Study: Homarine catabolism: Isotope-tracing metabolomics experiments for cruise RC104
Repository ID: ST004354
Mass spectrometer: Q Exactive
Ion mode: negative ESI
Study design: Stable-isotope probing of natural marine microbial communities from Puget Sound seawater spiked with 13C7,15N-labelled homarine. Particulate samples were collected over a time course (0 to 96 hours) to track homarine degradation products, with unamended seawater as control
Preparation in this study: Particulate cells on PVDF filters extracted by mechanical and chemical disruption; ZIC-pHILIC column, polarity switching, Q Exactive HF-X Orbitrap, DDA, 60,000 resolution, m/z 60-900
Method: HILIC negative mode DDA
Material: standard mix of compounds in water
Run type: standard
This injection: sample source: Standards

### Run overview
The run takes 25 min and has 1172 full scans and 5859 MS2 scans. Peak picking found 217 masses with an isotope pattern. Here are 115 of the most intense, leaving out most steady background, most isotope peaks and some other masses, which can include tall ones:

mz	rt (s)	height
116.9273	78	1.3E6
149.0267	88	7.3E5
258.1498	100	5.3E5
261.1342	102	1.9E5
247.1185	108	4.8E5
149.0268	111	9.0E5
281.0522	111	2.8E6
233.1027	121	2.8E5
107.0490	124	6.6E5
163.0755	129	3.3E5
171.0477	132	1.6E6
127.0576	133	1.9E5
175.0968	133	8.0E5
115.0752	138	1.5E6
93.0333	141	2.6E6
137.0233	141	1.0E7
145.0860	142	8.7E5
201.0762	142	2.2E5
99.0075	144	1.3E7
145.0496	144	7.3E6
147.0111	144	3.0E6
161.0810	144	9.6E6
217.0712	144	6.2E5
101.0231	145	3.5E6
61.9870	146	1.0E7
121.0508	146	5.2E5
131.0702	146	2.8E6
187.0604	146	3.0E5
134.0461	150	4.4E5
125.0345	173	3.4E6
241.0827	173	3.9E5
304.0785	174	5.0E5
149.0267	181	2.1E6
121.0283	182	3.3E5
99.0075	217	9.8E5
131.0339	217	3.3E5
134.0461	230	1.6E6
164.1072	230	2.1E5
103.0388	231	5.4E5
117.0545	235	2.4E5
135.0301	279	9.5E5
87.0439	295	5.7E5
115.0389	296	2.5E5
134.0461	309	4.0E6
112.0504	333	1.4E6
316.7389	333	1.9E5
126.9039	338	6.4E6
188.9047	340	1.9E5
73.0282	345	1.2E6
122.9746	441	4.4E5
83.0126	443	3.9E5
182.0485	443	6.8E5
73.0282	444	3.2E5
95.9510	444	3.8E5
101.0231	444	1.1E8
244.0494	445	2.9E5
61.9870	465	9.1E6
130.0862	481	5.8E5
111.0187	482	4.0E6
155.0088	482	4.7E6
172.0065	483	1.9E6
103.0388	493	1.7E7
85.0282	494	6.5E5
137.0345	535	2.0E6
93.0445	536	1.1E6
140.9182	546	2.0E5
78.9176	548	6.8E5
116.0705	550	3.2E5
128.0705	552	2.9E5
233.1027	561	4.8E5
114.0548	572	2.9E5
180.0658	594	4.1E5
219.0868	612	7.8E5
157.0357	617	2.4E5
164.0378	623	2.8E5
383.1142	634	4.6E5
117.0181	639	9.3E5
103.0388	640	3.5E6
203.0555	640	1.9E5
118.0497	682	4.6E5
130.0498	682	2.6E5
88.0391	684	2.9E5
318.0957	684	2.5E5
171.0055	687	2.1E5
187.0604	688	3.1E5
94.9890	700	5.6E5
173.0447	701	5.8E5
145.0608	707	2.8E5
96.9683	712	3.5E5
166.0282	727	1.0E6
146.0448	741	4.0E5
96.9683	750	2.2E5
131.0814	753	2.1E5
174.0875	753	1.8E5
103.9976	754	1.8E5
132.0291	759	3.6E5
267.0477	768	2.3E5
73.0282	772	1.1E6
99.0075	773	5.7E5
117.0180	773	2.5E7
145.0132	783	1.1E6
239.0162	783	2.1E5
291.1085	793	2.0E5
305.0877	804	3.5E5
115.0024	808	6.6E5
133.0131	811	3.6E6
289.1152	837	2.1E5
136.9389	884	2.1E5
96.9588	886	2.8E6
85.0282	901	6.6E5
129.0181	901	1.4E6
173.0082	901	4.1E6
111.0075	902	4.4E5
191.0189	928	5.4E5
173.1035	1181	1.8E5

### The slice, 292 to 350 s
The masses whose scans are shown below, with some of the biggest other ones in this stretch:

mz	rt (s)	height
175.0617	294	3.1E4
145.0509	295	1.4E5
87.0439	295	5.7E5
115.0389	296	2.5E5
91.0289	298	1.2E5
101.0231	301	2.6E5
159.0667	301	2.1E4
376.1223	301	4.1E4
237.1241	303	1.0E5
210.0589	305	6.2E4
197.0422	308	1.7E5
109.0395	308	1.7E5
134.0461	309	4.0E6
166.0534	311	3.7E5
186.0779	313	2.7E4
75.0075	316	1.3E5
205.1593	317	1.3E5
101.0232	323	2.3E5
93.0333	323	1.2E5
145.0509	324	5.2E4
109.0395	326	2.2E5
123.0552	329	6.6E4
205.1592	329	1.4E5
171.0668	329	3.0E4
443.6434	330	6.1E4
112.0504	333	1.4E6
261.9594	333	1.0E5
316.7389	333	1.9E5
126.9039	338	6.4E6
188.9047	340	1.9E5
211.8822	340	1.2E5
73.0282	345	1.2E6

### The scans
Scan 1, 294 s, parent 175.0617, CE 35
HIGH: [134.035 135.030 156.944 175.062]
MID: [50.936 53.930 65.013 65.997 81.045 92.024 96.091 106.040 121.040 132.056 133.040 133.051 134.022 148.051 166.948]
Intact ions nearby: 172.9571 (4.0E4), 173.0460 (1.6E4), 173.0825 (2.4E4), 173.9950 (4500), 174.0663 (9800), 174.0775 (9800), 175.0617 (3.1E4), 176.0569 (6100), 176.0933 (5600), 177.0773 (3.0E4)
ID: Precursor loses HCN to 148.051, C2H2O to 133.051, HNCO to 132.056. Low-mass fragments fit 81.045 C4H5N2-. Formula: undetermined. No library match.

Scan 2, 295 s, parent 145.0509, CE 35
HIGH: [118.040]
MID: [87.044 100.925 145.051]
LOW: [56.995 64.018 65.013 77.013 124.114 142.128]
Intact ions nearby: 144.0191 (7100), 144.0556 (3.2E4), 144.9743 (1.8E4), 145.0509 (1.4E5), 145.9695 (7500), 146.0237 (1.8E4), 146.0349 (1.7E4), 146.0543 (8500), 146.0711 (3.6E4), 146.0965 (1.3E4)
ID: Ion C7H5N4-, likely [M-H]- of C7H6N4; structure open. Confidence 0.95.
Peak formulas, by exact mass:
m/z 64.018 C4H2N- loss of C3H3N3
m/z 65.013 C3HN2- loss of C4H4N2
m/z 77.013 C4HN2- loss of C3H4N2
m/z 118.040 C6H4N3- loss of HCN
m/z 145.051 C7H5N4- precursor

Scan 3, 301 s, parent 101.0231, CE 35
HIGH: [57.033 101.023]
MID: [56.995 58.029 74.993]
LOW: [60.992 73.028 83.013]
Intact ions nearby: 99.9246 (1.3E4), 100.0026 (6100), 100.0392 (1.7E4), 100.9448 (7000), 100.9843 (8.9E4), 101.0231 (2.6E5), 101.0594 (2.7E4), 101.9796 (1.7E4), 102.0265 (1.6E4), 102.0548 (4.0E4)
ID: Ion formula C4H5O3-; adduct and structure open. Confidence 0.92.
Peak formulas, by exact mass:
m/z 57.033 C3H5O- loss of CO2
m/z 60.992 CHO3- loss of C3H4
m/z 73.028 C3H5O2- loss of CO
m/z 83.013 C4H3O2- loss of H2O
m/z 101.023 C4H5O3- precursor

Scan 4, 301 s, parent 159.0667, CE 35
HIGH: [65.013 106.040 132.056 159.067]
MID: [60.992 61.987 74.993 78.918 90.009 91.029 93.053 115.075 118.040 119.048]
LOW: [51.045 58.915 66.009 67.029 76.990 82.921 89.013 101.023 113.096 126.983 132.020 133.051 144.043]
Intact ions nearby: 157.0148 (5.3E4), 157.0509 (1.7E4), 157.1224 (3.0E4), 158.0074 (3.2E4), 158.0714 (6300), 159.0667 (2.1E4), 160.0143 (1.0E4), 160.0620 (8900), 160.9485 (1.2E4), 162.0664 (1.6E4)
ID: Ion formula C8H7N4-; adduct and structure open. Confidence 0.91.
Peak formulas, by exact mass:
m/z 65.013 C3HN2- loss of C5H6N2
m/z 67.029 C3H3N2- loss of C5H4N2
m/z 90.009 C4N3- loss of C4H7N
m/z 91.029 C5H3N2- loss of C3H4N2
m/z 106.040 C5H4N3- loss of C3H3N
m/z 118.040 C6H4N3- loss of C2H3N
m/z 119.048 C6H5N3-•
m/z 132.056 C7H6N3- loss of HCN
m/z 133.051 C6H5N4- loss of C2H2
m/z 144.043 C7H4N4-•
m/z 159.067 C8H7N4- precursor

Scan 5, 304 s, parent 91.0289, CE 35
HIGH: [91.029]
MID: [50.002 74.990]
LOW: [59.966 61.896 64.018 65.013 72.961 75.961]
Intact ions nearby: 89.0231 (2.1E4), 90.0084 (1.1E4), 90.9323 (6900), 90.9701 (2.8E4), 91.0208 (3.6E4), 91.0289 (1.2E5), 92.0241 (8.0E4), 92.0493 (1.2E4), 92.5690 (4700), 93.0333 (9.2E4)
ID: Precursor loses HCN to 64.018. Low-mass fragments fit 64.018 C4H2N-. Formula: undetermined. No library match.

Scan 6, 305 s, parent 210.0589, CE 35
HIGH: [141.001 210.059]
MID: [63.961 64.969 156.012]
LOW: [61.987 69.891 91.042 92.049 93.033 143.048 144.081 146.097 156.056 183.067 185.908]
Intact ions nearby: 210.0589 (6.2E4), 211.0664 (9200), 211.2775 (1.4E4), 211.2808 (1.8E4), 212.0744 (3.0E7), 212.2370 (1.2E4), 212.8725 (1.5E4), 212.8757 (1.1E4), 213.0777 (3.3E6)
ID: Tentative composition C10H12NO2S-. Confidence 0.64. Likely class: Benzene and substituted derivatives.
Possible structures for C10H13NO2S [M-H]- (probability):
N-but-3-enylbenzenesulfonamide, C=CCCNS(=O)(=O)c1ccccc1 (0.51)
other (0.49)
Peak formulas, by exact mass:
m/z 64.969 HO2S-
m/z 92.049 C6H6N-
m/z 141.001 C6H5O2S- loss of C4H7N
m/z 156.012 C6H6NO2S- loss of C4H6
m/z 210.059 C10H12NO2S- precursor

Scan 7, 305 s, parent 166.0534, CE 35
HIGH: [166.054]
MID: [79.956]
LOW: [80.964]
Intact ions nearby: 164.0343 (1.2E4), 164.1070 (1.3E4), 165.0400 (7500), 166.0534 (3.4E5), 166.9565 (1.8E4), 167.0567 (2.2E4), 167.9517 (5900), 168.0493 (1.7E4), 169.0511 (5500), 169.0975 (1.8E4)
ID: Reads as inorganic or metal-containing ion. This scan alone may not settle the call. Confidence 0.78.

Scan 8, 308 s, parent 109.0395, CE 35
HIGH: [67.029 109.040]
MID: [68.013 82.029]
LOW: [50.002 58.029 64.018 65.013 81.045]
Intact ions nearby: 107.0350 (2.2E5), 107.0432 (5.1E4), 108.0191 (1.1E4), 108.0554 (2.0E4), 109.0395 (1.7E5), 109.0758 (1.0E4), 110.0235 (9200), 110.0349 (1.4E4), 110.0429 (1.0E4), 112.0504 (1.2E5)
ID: Precursor loses HCN to 82.029, C2H2O to 67.029. Low-mass fragments fit 82.029 C4H4NO-, 68.013 C3H2NO-, 67.029 C3H3N2-. Formula: undetermined. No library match.

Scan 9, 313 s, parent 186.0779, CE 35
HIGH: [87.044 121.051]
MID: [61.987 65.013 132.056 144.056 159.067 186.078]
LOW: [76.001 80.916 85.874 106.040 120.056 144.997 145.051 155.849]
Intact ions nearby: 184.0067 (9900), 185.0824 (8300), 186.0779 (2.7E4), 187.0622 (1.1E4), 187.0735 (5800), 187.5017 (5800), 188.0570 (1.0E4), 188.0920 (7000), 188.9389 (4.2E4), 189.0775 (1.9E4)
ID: Tentative composition C9H8N5-. This scan alone may not settle the call. Confidence 0.82.
Peak formulas, by exact mass:
m/z 65.013 C3HN2-
m/z 106.040 C5H4N3- loss of C4H4N2
m/z 120.056 C6H6N3- loss of C3H2N2
m/z 121.051 C5H5N4- loss of C4H3N
m/z 132.056 C7H6N3- loss of C2H2N2
m/z 144.056 C8H6N3- loss of CH2N2
m/z 145.051 C7H5N4- loss of C2H3N
m/z 159.067 C8H7N4- loss of HCN
m/z 186.078 C9H8N5- precursor

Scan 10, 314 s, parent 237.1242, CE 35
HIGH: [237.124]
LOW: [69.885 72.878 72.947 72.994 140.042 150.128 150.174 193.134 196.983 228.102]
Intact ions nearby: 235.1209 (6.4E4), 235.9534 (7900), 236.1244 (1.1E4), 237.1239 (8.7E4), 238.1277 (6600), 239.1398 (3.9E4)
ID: Low-mass fragments fit 150.128 C10H16N-. Tentative formulas, best first: C12H17N2O3-, score 0.45. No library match.

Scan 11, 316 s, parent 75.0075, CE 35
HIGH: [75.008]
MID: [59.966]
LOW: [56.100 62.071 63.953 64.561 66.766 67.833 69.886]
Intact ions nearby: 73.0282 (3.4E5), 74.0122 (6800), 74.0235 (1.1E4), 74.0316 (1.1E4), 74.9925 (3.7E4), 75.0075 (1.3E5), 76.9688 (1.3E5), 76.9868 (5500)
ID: Reads as inorganic or metal-containing ion. Confidence 0.65.

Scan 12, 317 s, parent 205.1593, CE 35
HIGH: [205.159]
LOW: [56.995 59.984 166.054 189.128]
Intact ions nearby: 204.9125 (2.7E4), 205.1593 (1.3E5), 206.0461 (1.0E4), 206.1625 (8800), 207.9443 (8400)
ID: Tentative composition C14H21O-. This scan alone may not settle the call.

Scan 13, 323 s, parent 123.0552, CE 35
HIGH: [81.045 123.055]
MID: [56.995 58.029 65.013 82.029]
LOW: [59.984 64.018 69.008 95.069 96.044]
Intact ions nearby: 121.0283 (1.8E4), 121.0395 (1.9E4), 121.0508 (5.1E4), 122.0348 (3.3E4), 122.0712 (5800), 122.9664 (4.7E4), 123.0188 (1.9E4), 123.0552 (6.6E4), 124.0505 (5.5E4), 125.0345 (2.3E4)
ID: Precursor loses C2H2O to 81.045. Low-mass fragments fit 82.029 C4H4NO-, 81.045 C4H5N2-, 69.008 C2HN2O-. Formula: undetermined. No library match.

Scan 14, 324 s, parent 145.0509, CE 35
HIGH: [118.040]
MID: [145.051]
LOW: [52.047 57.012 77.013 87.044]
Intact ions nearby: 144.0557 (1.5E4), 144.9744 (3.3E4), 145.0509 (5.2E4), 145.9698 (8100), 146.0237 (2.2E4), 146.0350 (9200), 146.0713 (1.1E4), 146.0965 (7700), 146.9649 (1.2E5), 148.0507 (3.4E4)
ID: Ion C7H5N4-, likely [M-H]- of C7H6N4; structure open. This scan alone may not settle the call. Confidence 0.89.
Peak formulas, by exact mass:
m/z 77.013 C4HN2- loss of C3H4N2
m/z 118.040 C6H4N3- loss of HCN
m/z 145.051 C7H5N4- precursor

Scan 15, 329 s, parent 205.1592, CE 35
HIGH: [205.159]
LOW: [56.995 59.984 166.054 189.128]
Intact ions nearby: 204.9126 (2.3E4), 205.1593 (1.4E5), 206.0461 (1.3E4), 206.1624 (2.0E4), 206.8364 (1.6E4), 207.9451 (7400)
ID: Tentative composition C14H21O-. This scan alone may not settle the call.

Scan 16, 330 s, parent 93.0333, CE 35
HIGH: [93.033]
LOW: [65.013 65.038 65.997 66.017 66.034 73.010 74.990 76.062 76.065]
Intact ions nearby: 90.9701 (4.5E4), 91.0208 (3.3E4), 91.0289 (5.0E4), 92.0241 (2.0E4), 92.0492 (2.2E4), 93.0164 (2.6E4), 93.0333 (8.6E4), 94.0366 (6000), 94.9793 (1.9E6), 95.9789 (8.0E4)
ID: Precursor loses CO to 65.038. Formula: undetermined. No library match.

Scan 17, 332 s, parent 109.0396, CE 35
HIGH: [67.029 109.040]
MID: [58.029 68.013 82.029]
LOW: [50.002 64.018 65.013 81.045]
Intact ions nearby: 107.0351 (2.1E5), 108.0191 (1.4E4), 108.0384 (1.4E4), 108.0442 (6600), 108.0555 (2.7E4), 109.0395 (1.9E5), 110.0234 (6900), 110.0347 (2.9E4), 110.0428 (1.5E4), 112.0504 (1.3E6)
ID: Precursor loses HCN to 82.029, C2H2O to 67.029. Low-mass fragments fit 82.029 C4H4NO-, 68.013 C3H2NO-, 67.029 C3H3N2-. Formula: undetermined. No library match.

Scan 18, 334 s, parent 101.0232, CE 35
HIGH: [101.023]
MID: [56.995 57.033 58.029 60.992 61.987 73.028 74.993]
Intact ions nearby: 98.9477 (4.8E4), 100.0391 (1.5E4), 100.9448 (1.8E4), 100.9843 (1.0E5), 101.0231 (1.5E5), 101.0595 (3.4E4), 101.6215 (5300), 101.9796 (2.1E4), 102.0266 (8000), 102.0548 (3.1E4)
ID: Ion formula C4H5O3-; adduct and structure open. The spectrum may be mixed.

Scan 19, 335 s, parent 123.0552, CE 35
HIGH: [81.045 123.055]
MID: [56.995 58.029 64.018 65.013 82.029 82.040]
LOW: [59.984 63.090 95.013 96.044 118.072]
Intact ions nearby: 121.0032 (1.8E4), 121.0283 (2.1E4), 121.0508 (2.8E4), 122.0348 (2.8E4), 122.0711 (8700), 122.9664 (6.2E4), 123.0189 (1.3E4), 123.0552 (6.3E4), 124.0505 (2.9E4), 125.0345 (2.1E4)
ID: Precursor loses C2H2O to 81.045. Low-mass fragments fit 82.029 C4H4NO-, 81.045 C4H5N2-. Formula: undetermined. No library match. The spectrum may be mixed.

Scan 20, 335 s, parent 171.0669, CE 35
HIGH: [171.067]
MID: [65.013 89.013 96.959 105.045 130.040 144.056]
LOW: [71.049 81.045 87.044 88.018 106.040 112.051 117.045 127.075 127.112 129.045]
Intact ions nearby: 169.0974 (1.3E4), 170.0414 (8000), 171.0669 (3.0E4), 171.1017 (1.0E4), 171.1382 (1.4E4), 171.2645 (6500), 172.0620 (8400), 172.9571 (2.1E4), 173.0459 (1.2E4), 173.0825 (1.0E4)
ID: Tentative composition C9H7N4-. This spectrum alone may not be enough to confirm it. Confidence 0.84. The spectrum may be mixed.
Peak formulas, by exact mass:
m/z 65.013 C3HN2-
m/z 105.045 C6H5N2- loss of C3H2N2
m/z 106.040 C5H4N3- loss of C4H3N
m/z 117.045 C7H5N2- loss of C2H2N2
m/z 129.045 C8H5N2- loss of CH2N2
m/z 130.040 C7H4N3- loss of C2H3N
m/z 144.056 C8H6N3- loss of HCN
m/z 171.067 C9H7N4- precursor

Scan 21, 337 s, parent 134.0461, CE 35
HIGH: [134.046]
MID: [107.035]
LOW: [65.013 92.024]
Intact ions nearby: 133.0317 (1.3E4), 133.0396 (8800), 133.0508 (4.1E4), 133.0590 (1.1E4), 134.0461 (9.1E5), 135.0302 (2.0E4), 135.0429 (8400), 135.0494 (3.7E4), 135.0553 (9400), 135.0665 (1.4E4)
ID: Likely Adenine, Nc1nc[nH]c2ncnc1-2 (C5H5N5, [M-H]-). This scan alone may not settle the call. Confidence 0.87.
Possible structures for C5H5N5 [M-H]- (probability):
Adenine, Nc1nc[nH]c2ncnc1-2 (0.87)
other (0.13)
Peak formulas, by exact mass:
m/z 65.013 C3HN2- loss of C2H3N3
m/z 92.024 C4H2N3- loss of CH2N2
m/z 107.035 C4H3N4- loss of HCN
m/z 134.046 C5H4N5- precursor

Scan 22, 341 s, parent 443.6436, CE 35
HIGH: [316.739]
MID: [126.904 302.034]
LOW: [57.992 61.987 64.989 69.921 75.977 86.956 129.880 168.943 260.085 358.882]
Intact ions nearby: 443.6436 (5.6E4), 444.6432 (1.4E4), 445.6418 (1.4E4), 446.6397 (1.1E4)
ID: Reads as inorganic or metal-containing ion. Confidence 0.65.

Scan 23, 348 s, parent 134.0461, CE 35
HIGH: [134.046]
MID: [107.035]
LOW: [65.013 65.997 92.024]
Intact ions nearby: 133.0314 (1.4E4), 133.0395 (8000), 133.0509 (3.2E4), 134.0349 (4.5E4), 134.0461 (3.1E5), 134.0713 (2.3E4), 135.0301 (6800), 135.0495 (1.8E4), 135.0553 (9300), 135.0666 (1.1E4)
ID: Ion formula C5H4N5-; adduct and structure open. This scan alone may not settle the call. Confidence 0.94.
Peak formulas, by exact mass:
m/z 65.013 C3HN2- loss of C2H3N3
m/z 92.024 C4H2N3- loss of CH2N2
m/z 107.035 C4H3N4- loss of HCN
m/z 134.046 C5H4N5- precursor

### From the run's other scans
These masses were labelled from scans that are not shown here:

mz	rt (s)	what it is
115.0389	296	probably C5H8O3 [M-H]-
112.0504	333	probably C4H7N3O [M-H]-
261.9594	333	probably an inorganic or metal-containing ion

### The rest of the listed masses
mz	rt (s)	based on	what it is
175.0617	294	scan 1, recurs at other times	unknown (perhaps background, or a peak's tail)
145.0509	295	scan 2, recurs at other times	probably C7H6N4 [M-H]- (perhaps background, or a peak's tail)
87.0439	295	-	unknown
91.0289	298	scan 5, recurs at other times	unknown (perhaps background, or a peak's tail)
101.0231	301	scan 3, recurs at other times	C4H5O3- (perhaps background, or a peak's tail)
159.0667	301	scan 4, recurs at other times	C8H7N4- (perhaps background, or a peak's tail)
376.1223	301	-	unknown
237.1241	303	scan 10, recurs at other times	unknown (perhaps background, or a peak's tail)
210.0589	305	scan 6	tentatively C10H12NO2S-
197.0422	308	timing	probably [M+NO3]- of the molecule that gives 134.0461 (likely Adenine)
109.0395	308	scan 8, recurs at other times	unknown (perhaps background, or a peak's tail)
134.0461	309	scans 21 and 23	likely Adenine, C5H5N5 [M-H]-
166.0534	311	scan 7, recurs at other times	probably an inorganic or metal-containing ion (perhaps background, or a peak's tail)
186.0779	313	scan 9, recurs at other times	tentatively C9H8N5- (perhaps background, or a peak's tail)
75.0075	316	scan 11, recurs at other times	probably an inorganic or metal-containing ion (perhaps background, or a peak's tail)
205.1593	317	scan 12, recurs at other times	tentatively C14H21O- (perhaps background, or a peak's tail)
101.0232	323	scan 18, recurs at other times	probably C4H5O3- (the spectrum may be mixed) (perhaps background, or a peak's tail)
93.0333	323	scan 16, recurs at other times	unknown (perhaps background, or a peak's tail)
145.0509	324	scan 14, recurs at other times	probably C7H6N4 [M-H]- (perhaps background, or a peak's tail)
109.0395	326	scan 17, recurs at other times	unknown (perhaps background, or a peak's tail)
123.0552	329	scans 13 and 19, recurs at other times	unknown (perhaps background, or a peak's tail)
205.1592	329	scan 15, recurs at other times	tentatively C14H21O- (perhaps background, or a peak's tail)
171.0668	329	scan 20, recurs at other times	tentatively C9H7N4- (the spectrum may be mixed) (perhaps background, or a peak's tail)
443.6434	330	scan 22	probably an inorganic or metal-containing ion
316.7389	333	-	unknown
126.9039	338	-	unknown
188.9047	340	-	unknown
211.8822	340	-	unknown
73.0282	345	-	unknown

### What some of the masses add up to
- At 309 s, 2 masses probably come from one molecule, likely Adenine (C5H5N5): 134.0461 [M-H]- and 197.0422 [M+NO3]-.